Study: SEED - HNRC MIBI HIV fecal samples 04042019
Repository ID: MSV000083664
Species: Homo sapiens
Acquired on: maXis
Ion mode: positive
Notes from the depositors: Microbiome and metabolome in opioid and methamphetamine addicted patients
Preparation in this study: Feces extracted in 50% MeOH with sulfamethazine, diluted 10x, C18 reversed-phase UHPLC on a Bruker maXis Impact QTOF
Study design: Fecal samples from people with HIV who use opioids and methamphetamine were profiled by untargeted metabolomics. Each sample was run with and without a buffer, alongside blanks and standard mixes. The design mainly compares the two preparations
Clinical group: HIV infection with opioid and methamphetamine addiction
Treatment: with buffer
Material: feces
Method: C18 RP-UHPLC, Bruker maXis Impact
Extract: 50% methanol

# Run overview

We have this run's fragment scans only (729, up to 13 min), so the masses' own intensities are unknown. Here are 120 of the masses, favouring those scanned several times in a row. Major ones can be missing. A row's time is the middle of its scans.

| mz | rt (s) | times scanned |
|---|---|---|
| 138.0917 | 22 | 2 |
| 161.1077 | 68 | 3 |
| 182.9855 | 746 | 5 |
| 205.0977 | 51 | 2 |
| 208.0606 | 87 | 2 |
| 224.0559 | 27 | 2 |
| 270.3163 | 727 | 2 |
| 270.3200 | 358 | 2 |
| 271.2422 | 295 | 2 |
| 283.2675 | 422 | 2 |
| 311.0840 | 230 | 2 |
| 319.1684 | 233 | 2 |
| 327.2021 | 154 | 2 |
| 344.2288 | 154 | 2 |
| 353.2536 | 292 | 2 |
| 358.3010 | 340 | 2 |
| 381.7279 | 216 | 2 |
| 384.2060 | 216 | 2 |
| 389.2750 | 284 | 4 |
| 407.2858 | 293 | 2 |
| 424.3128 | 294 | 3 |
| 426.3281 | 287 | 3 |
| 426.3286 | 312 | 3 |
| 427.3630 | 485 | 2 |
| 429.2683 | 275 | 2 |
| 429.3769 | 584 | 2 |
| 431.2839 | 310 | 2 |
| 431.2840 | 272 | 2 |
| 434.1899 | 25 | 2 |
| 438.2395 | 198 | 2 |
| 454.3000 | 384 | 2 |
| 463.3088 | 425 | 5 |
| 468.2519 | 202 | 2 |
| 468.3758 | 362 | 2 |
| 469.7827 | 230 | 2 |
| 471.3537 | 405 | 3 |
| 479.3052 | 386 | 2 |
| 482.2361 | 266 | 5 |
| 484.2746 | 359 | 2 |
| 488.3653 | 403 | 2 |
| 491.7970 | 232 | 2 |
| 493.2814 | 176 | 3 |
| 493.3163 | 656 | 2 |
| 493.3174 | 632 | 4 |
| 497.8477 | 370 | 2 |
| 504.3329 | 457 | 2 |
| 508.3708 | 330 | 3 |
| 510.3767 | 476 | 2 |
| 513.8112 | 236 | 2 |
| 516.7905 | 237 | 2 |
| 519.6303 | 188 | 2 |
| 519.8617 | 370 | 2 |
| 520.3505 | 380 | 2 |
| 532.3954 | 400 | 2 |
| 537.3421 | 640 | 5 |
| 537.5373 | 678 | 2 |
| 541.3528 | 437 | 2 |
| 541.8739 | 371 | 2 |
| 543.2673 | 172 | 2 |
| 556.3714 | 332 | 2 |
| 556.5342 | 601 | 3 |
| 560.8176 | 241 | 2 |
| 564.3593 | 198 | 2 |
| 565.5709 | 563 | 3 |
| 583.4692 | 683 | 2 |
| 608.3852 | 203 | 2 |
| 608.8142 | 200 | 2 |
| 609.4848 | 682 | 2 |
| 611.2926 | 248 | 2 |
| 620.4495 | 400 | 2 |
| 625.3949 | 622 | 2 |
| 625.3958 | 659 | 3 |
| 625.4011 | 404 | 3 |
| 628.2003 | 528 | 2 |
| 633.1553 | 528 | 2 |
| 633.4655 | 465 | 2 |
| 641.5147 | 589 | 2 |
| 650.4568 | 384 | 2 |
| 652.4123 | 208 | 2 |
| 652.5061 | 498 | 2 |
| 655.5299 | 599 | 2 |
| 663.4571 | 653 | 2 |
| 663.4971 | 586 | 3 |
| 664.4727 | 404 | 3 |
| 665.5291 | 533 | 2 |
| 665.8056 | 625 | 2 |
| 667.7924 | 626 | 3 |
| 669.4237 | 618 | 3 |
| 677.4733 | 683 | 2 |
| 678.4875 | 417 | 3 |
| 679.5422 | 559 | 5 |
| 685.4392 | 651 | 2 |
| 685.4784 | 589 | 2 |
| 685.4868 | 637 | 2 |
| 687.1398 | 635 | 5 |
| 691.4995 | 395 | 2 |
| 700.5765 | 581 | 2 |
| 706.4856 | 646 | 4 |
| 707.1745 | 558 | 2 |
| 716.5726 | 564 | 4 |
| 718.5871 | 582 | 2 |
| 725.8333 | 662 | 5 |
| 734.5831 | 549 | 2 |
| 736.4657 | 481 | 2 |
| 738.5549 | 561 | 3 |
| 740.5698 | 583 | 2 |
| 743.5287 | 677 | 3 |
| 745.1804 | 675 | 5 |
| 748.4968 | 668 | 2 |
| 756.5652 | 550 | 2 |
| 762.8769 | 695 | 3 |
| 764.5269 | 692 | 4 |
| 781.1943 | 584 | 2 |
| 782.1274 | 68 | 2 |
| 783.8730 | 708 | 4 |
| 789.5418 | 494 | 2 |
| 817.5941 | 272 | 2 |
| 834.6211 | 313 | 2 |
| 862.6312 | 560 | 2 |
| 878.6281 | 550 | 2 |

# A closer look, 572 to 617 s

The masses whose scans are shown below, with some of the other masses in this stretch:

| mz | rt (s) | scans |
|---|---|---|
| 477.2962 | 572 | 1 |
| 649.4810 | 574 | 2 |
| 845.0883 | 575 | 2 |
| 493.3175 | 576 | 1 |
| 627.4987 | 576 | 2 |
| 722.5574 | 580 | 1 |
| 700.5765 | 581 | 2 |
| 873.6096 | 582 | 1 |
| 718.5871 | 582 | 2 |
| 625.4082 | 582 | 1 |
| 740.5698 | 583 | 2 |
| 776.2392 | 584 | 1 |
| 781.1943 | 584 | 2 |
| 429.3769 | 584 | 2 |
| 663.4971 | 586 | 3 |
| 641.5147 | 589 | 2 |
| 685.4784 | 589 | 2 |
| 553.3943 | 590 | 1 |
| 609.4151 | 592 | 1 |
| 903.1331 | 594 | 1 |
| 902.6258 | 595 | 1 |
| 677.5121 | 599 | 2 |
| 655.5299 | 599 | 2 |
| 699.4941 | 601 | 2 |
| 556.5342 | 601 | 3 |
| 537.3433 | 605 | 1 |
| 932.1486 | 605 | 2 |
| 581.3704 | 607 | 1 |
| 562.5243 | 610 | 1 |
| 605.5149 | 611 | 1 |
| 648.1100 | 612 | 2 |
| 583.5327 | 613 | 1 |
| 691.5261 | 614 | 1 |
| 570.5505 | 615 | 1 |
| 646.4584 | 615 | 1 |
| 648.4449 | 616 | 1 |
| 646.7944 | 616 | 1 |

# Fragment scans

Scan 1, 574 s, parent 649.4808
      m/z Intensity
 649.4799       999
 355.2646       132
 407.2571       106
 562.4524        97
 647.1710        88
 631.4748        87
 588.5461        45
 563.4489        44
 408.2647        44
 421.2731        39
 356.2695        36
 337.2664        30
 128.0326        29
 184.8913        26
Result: The ion is C35H66N2NaO7+. This scan alone may not settle the call.

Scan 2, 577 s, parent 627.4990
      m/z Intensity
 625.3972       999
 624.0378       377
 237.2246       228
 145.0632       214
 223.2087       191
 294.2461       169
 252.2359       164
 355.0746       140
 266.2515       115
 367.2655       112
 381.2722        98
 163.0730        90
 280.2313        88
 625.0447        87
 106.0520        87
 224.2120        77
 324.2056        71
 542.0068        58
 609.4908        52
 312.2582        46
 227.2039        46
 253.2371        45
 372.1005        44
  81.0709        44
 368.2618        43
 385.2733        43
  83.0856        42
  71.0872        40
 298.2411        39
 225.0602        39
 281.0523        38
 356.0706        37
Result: The ion is C35H67N2O7+. This scan alone may not settle the call. Some main peaks are unassigned, so the spectrum may be mixed.

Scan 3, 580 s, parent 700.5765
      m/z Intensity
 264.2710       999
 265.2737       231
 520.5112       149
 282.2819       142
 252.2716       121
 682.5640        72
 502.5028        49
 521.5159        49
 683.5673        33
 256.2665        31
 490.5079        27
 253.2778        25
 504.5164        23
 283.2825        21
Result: [M+H]+ of HexCer 18:1;O2/16:0, C40H77NO8 (rule-based lipid annotation).
Annotated peaks: 264.2710 = C18H34N+; 282.2819 = C18H36NO+; 502.5028 = C34H64NO+; 520.5112 = C34H66NO2+; 682.5640 = C40H76NO7+ loss of H2O

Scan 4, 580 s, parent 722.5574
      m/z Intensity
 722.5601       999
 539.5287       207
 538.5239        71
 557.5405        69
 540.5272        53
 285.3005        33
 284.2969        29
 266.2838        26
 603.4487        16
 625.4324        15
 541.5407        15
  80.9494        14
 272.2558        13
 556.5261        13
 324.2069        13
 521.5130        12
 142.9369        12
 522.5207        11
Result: Elutes with scan 3, and the two masses fit one molecule, C40H77NO8, as [M+H]+ there and [M+Na]+ here. A weak lead: HexCer 34:1;O2, C40H77NO8, [M+Na]+. Another ion of the same compound would help confirm this.
Annotated peaks: 266.2838 = C18H36N+; 284.2969 = C18H38NO+; 521.5130 = C38H65+; 538.5239 = C34H68NO3+; 722.5601 = C40H77NNaO8+ precursor

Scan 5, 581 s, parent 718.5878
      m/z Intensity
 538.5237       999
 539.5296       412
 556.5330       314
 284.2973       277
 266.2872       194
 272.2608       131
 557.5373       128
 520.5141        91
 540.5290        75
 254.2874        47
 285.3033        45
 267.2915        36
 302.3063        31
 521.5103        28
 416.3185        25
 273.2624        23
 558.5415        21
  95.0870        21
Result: Probably HexCer 34:0;O3, C40H79NO9, as [M+H]+.
Annotated peaks: 266.2872 = C18H36N+; 272.2608 = C16H34NO2+; 284.2973 = C18H38NO+; 520.5141 = C34H66NO2+; 538.5237 = C34H68NO3+; 556.5330 = C34H70NO4+

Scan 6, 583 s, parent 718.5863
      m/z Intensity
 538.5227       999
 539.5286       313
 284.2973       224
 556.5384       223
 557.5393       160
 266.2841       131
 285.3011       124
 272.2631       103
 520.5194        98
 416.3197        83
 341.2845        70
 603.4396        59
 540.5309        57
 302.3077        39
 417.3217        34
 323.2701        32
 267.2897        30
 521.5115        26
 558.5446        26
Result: Probably HexCer 34:0;O3, C40H79NO9, as [M+H]+.
Annotated peaks: 266.2841 = C18H36N+; 284.2973 = C18H38NO+; 341.2845 = C24H37O+; 538.5227 = C34H68NO3+

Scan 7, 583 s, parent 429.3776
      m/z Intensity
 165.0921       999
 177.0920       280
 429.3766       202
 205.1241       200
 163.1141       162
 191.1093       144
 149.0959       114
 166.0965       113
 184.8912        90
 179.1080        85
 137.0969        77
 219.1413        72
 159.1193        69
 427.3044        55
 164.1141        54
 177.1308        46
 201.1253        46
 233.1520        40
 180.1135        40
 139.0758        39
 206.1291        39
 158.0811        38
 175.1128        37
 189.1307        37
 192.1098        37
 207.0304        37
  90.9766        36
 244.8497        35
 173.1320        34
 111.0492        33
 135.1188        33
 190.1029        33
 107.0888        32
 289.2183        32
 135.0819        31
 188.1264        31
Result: Ion formula probably C29H49O2+. Class: Prenol lipids. This scan alone may not settle the call.
Annotated peaks: 137.0969 = C9H13O+; 149.0959 = C10H13O+; 165.0921 = C10H13O2+; 177.0920 = C11H13O2+; 179.1080 = C11H15O2+; 205.1241 = C13H17O2+; 429.3766 = C29H49O2+ precursor

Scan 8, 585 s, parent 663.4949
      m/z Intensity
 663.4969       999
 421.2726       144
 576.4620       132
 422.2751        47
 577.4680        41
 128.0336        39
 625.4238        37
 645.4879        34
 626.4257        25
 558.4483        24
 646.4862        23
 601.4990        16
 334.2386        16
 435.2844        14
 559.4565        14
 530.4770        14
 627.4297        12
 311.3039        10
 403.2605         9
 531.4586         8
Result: The ion is C36H68N2NaO7+.

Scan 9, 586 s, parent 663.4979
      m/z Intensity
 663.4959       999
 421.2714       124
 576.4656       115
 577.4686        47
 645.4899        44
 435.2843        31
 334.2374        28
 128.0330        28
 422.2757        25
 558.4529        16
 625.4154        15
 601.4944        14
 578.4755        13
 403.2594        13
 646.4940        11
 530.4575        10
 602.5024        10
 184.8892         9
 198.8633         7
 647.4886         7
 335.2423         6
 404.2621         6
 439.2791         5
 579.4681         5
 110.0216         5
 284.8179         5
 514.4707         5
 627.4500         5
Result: [M+Na]+ of C36H68N2O7; a weak lead is Topostin D (D640), CCCCCCCCCCCCCC(CC(=O)NCC(=O)NC(CO)C(=O)O)OC(=O)CCCCCCCCCCCC(C)C or something close to it. Class: Carboxylic acids and derivatives.
Annotated peaks: 110.0216 = C3H5NNaO2+; 128.0330 = C3H7NNaO3+; 403.2594 = C21H36N2NaO4+; 421.2714 = C21H38N2NaO5+; 435.2843 = C22H40N2NaO5+; 579.4681 = C35H63O6+ loss of CH5N2NaO; 601.4944 = C35H66N2NaO4+ loss of CH2O3; 663.4959 = C36H68N2NaO7+ precursor

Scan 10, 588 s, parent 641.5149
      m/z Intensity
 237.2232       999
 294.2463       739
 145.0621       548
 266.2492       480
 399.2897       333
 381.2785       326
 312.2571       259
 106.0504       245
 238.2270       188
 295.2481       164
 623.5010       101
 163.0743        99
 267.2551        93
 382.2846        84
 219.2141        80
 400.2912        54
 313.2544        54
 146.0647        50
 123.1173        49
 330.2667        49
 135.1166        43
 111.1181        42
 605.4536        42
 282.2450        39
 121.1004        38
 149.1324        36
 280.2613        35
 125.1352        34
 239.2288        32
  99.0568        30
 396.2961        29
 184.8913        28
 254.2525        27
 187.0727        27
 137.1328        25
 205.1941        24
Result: Appears at about the same time as scan 9, and the two masses fit one molecule, C36H68N2O7, as [M+Na]+ there and [M+H]+ here. That would make the ion C36H69N2O7+.
Structure candidates for C36H68N2O7 [M+H]+, most likely first: Topostin D (D640), CCCCCCCCCCCCCC(CC(=O)NCC(=O)NC(CO)C(=O)O)OC(=O)CCCCCCCCCCCC(C)C: 0.15; CC(C)CCCCCCCCCCCC(=O)OC(CCCCCCCCCCC(C)C)CC(=O)NCC(=O)NC(CO)C(=O)O: 0.14; NAGlySer 15:0/16:0, CCCCCCCCCCCCCCC(=O)OC(CCCCCCCC)CCCCCCC(=O)NCC(=O)NC(CO)C(=O)O: 0.09; not listed: 0.62
Annotated peaks: 106.0504 = C3H8NO3+; 111.1181 = C8H15+; 123.1173 = C9H15+; 135.1166 = C10H15+; 145.0621 = C5H9N2O3+; 237.2232 = C16H29O+; 266.2492 = C17H32NO+; 312.2571 = C21H32N2+•; 313.2544 = C22H33O+; 330.2667 = C18H36NO4+; 381.2785 = C21H37N2O4+; 399.2897 = C21H39N2O5+; 623.5010 = C36H67N2O6+ loss of H2O

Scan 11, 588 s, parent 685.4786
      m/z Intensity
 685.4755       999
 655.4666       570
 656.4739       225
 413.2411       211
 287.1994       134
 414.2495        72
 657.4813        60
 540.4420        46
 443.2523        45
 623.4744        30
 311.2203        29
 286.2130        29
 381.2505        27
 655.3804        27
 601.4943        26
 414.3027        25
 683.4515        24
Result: Comes out with scan 9, and together they fit one molecule, C36H68N2O7, as [M+Na]+ there and [M+2Na-H]+ here. Without that clue: Losses from the precursor: CO to 657.4813, CH2O to 655.4666.

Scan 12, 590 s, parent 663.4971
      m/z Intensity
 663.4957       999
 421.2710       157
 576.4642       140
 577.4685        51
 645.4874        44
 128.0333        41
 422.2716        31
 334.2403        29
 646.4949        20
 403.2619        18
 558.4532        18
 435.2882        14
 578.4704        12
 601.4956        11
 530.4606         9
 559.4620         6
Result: [M+Na]+ of C36H68N2O7; a weak lead is Topostin D (D640), CCCCCCCCCCCCCC(CC(=O)NCC(=O)NC(CO)C(=O)O)OC(=O)CCCCCCCCCCCC(C)C or something close to it. Class: Carboxylic acids and derivatives.
Annotated peaks: 128.0333 = C3H7NNaO3+; 334.2403 = C20H32NO3+; 421.2710 = C21H38N2NaO5+; 530.4606 = C34H60NO3+; 601.4956 = C35H66N2NaO4+ loss of CH2O3; 645.4874 = C36H66N2NaO6+ loss of H2O; 646.4949 = C36H67N2NaO6+•; 663.4957 = C36H68N2NaO7+ precursor

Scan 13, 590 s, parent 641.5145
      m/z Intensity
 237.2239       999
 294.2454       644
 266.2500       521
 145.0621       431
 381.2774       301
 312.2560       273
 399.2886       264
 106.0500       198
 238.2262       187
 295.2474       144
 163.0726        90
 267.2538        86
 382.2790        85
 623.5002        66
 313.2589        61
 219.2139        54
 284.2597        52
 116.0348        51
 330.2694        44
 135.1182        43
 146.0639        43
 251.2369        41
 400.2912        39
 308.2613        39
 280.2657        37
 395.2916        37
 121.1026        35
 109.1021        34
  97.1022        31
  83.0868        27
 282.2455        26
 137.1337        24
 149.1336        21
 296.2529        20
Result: Elutes with scan 9, and together they fit one molecule, C36H68N2O7, as [M+Na]+ there and [M+H]+ here. So this ion is probably C36H69N2O7+.
Structure candidates for C36H68N2O7 [M+H]+, most likely first: Topostin D (D640), CCCCCCCCCCCCCC(CC(=O)NCC(=O)NC(CO)C(=O)O)OC(=O)CCCCCCCCCCCC(C)C: 0.15; CC(C)CCCCCCCCCCCC(=O)OC(CCCCCCCCCCC(C)C)CC(=O)NCC(=O)NC(CO)C(=O)O: 0.14; NAGlySer 15:0/16:0, CCCCCCCCCCCCCCC(=O)OC(CCCCCCCC)CCCCCCC(=O)NCC(=O)NC(CO)C(=O)O: 0.09; not listed: 0.62
Annotated peaks: 106.0500 = C3H8NO3+; 116.0348 = C4H6NO3+; 135.1182 = C10H15+; 145.0621 = C5H9N2O3+; 163.0726 = C5H11N2O4+; 237.2239 = C16H29O+; 251.2369 = C17H31O+; 266.2500 = C17H32NO+; 284.2597 = C17H34NO2+; 294.2454 = C18H32NO2+; 312.2560 = C18H34NO3+; 381.2774 = C21H37N2O4+; 399.2886 = C21H39N2O5+; 623.5002 = C36H67N2O6+ loss of H2O

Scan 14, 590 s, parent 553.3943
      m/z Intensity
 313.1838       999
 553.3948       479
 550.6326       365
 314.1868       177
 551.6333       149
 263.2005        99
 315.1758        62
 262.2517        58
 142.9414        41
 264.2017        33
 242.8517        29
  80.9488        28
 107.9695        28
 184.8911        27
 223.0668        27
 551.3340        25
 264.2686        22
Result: Ion formula probably C30H58NaO5S+.
Structure candidates for C30H58O5S [M+Na]+, most likely first: Didodecyl 3,3'-sulphinylbispropionate, CCCCCCCCCCCCOC(=O)CC[S+]([O-])CCC(=O)OCCCCCCCCCCCC: 0.37; not listed: 0.63
Annotated peaks: 142.9414 = C2NaO4S+; 553.3948 = C30H58NaO5S+ precursor

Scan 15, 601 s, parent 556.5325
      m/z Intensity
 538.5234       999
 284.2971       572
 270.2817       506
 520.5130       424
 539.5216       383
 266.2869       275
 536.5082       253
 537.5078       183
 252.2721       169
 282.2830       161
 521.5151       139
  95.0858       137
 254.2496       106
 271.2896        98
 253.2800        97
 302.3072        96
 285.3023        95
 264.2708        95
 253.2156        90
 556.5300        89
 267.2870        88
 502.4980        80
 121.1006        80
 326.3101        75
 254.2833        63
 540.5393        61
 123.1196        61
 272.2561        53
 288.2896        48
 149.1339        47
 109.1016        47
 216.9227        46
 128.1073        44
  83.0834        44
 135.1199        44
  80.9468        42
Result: Ion C34H70NO4+, likely [M+H]+ of C34H69NO4; structure open.
Annotated peaks: 95.0858 = C7H11+; 109.1016 = C8H13+; 121.1006 = C9H13+; 128.1073 = C7H14NO+; 149.1339 = C11H17+; 253.2156 = C16H29O2+; 254.2496 = C16H32NO+; 254.2833 = C17H36N+; 264.2708 = C18H34N+; 266.2869 = C18H36N+; 270.2817 = C17H36NO+; 284.2971 = C18H38NO+; 288.2896 = C17H38NO2+; 302.3072 = C18H40NO2+; 502.4980 = C34H64NO+ loss of 3 H2O; 520.5130 = C34H66NO2+ loss of 2 H2O; 538.5234 = C34H68NO3+ loss of H2O; 556.5300 = C34H70NO4+ precursor

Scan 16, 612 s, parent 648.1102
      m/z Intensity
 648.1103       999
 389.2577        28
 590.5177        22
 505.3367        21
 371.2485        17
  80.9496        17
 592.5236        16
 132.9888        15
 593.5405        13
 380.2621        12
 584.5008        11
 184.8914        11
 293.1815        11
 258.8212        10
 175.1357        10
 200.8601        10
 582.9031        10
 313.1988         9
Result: Reads as inorganic or metal-containing ion. This scan alone may not settle the call.

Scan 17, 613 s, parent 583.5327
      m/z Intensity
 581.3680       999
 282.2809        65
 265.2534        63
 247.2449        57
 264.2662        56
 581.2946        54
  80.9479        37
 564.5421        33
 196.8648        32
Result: The ion is C36H71O5+. This scan alone may not settle the call. Some main peaks are unassigned, so the spectrum may be mixed.

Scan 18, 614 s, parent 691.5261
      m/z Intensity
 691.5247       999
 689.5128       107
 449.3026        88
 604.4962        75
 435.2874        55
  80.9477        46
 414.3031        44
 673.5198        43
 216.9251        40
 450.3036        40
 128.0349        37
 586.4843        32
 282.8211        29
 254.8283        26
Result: Ion formula probably C38H72N2NaO7+. Another ion of the same compound would help confirm this.

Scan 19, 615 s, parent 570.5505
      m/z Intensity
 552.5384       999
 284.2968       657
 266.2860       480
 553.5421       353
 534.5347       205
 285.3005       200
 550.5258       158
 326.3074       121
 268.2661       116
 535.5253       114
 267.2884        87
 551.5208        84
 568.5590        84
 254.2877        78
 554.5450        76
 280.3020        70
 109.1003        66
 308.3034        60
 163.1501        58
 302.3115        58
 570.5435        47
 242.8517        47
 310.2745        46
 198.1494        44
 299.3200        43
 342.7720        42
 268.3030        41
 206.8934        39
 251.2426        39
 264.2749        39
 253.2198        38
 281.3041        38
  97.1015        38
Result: A weak lead: Cer 35:0;O3, C35H71NO4, [M+H]+.
Annotated peaks: 109.1003 = C8H13+; 198.1494 = C11H20NO2+; 266.2860 = C18H36N+; 268.2661 = C17H34NO+; 280.3020 = C19H38N+; 284.2968 = C18H38NO+; 310.2745 = C19H36NO2+; 326.3074 = C20H40NO2+; 552.5384 = C35H70NO3+ loss of H2O; 570.5435 = C35H72NO4+ precursor

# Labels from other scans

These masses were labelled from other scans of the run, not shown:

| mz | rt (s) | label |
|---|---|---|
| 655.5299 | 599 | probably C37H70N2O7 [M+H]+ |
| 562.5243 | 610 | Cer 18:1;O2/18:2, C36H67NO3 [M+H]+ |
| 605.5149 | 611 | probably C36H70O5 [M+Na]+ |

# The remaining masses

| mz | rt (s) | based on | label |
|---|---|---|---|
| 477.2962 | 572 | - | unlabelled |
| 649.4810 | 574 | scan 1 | probably C35H66N2NaO7+ |
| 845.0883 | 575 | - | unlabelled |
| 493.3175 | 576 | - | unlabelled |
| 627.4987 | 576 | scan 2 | probably C35H67N2O7+ (the spectrum may be mixed) |
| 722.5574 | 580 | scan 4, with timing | probably [M+Na]+ of the molecule that gives 700.5765 (HexCer 18:1;O2/16:0) |
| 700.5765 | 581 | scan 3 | HexCer 18:1;O2/16:0, C40H77NO8 [M+H]+ |
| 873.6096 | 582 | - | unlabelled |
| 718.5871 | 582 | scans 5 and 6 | likely HexCer 34:0;O3, C40H79NO9 [M+H]+ |
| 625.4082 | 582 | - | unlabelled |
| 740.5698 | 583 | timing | probably [M+Na]+ of the molecule that gives 718.5871 (likely HexCer 34:0;O3) |
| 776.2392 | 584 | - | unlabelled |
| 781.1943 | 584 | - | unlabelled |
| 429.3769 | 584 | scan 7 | tentatively C29H49O2+ |
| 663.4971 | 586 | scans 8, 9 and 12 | tentatively Topostin D (D640) or an isomer, C36H68N2O7 [M+Na]+ |
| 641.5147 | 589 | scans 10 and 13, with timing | probably [M+H]+ of the molecule that gives 663.4971 (tentatively Topostin D (D640) or an isomer) |
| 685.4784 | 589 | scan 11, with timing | probably [M+2Na-H]+ of the molecule that gives 663.4971 (tentatively Topostin D (D640) or an isomer) |
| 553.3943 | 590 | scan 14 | tentatively C30H58NaO5S+ |
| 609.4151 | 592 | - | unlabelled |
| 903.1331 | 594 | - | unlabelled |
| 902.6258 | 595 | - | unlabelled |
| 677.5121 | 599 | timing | probably [M+Na]+ of the molecule that gives 655.5299 (C37H70N2O7) |
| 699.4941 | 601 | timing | probably [M+2Na-H]+ of the molecule that gives 655.5299 (C37H70N2O7) |
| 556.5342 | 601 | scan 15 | probably C34H69NO4 [M+H]+ |
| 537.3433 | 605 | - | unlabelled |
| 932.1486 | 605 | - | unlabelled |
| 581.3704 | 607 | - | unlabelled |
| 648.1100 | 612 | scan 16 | probably an inorganic or metal-containing ion |
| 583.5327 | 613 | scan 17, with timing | probably [M+H]+ of the molecule that gives 605.5149 (C36H70O5) |
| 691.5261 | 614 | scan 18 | tentatively C38H72N2NaO7+ |
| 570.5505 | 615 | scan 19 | tentatively Cer 35:0;O3, C35H71NO4 [M+H]+ |
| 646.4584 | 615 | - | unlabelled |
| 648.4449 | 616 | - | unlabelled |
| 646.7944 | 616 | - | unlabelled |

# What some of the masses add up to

- At 581 s, 2 masses probably come from one molecule, HexCer 18:1;O2/16:0 (C40H77NO8): 700.5765 [M+H]+ and 722.5574 [M+Na]+.
- At 582 s, 2 masses probably come from one molecule, likely HexCer 34:0;O3 (C40H79NO9): 718.5871 [M+H]+ and 740.5698 [M+Na]+.
- At 586 s, 3 masses probably come from one molecule, tentatively Topostin D (D640) or an isomer (C36H68N2O7): 663.4971 [M+Na]+, 641.5147 [M+H]+ and 685.4784 [M+2Na-H]+.
- At 599 s, 3 masses probably come from one molecule, C37H70N2O7: 655.5299 [M+H]+, 677.5121 [M+Na]+ and 699.4941 [M+2Na-H]+.
- At 611 s, 2 masses probably come from one molecule, C36H70O5: 605.5149 [M+Na]+ and 583.5327 [M+H]+.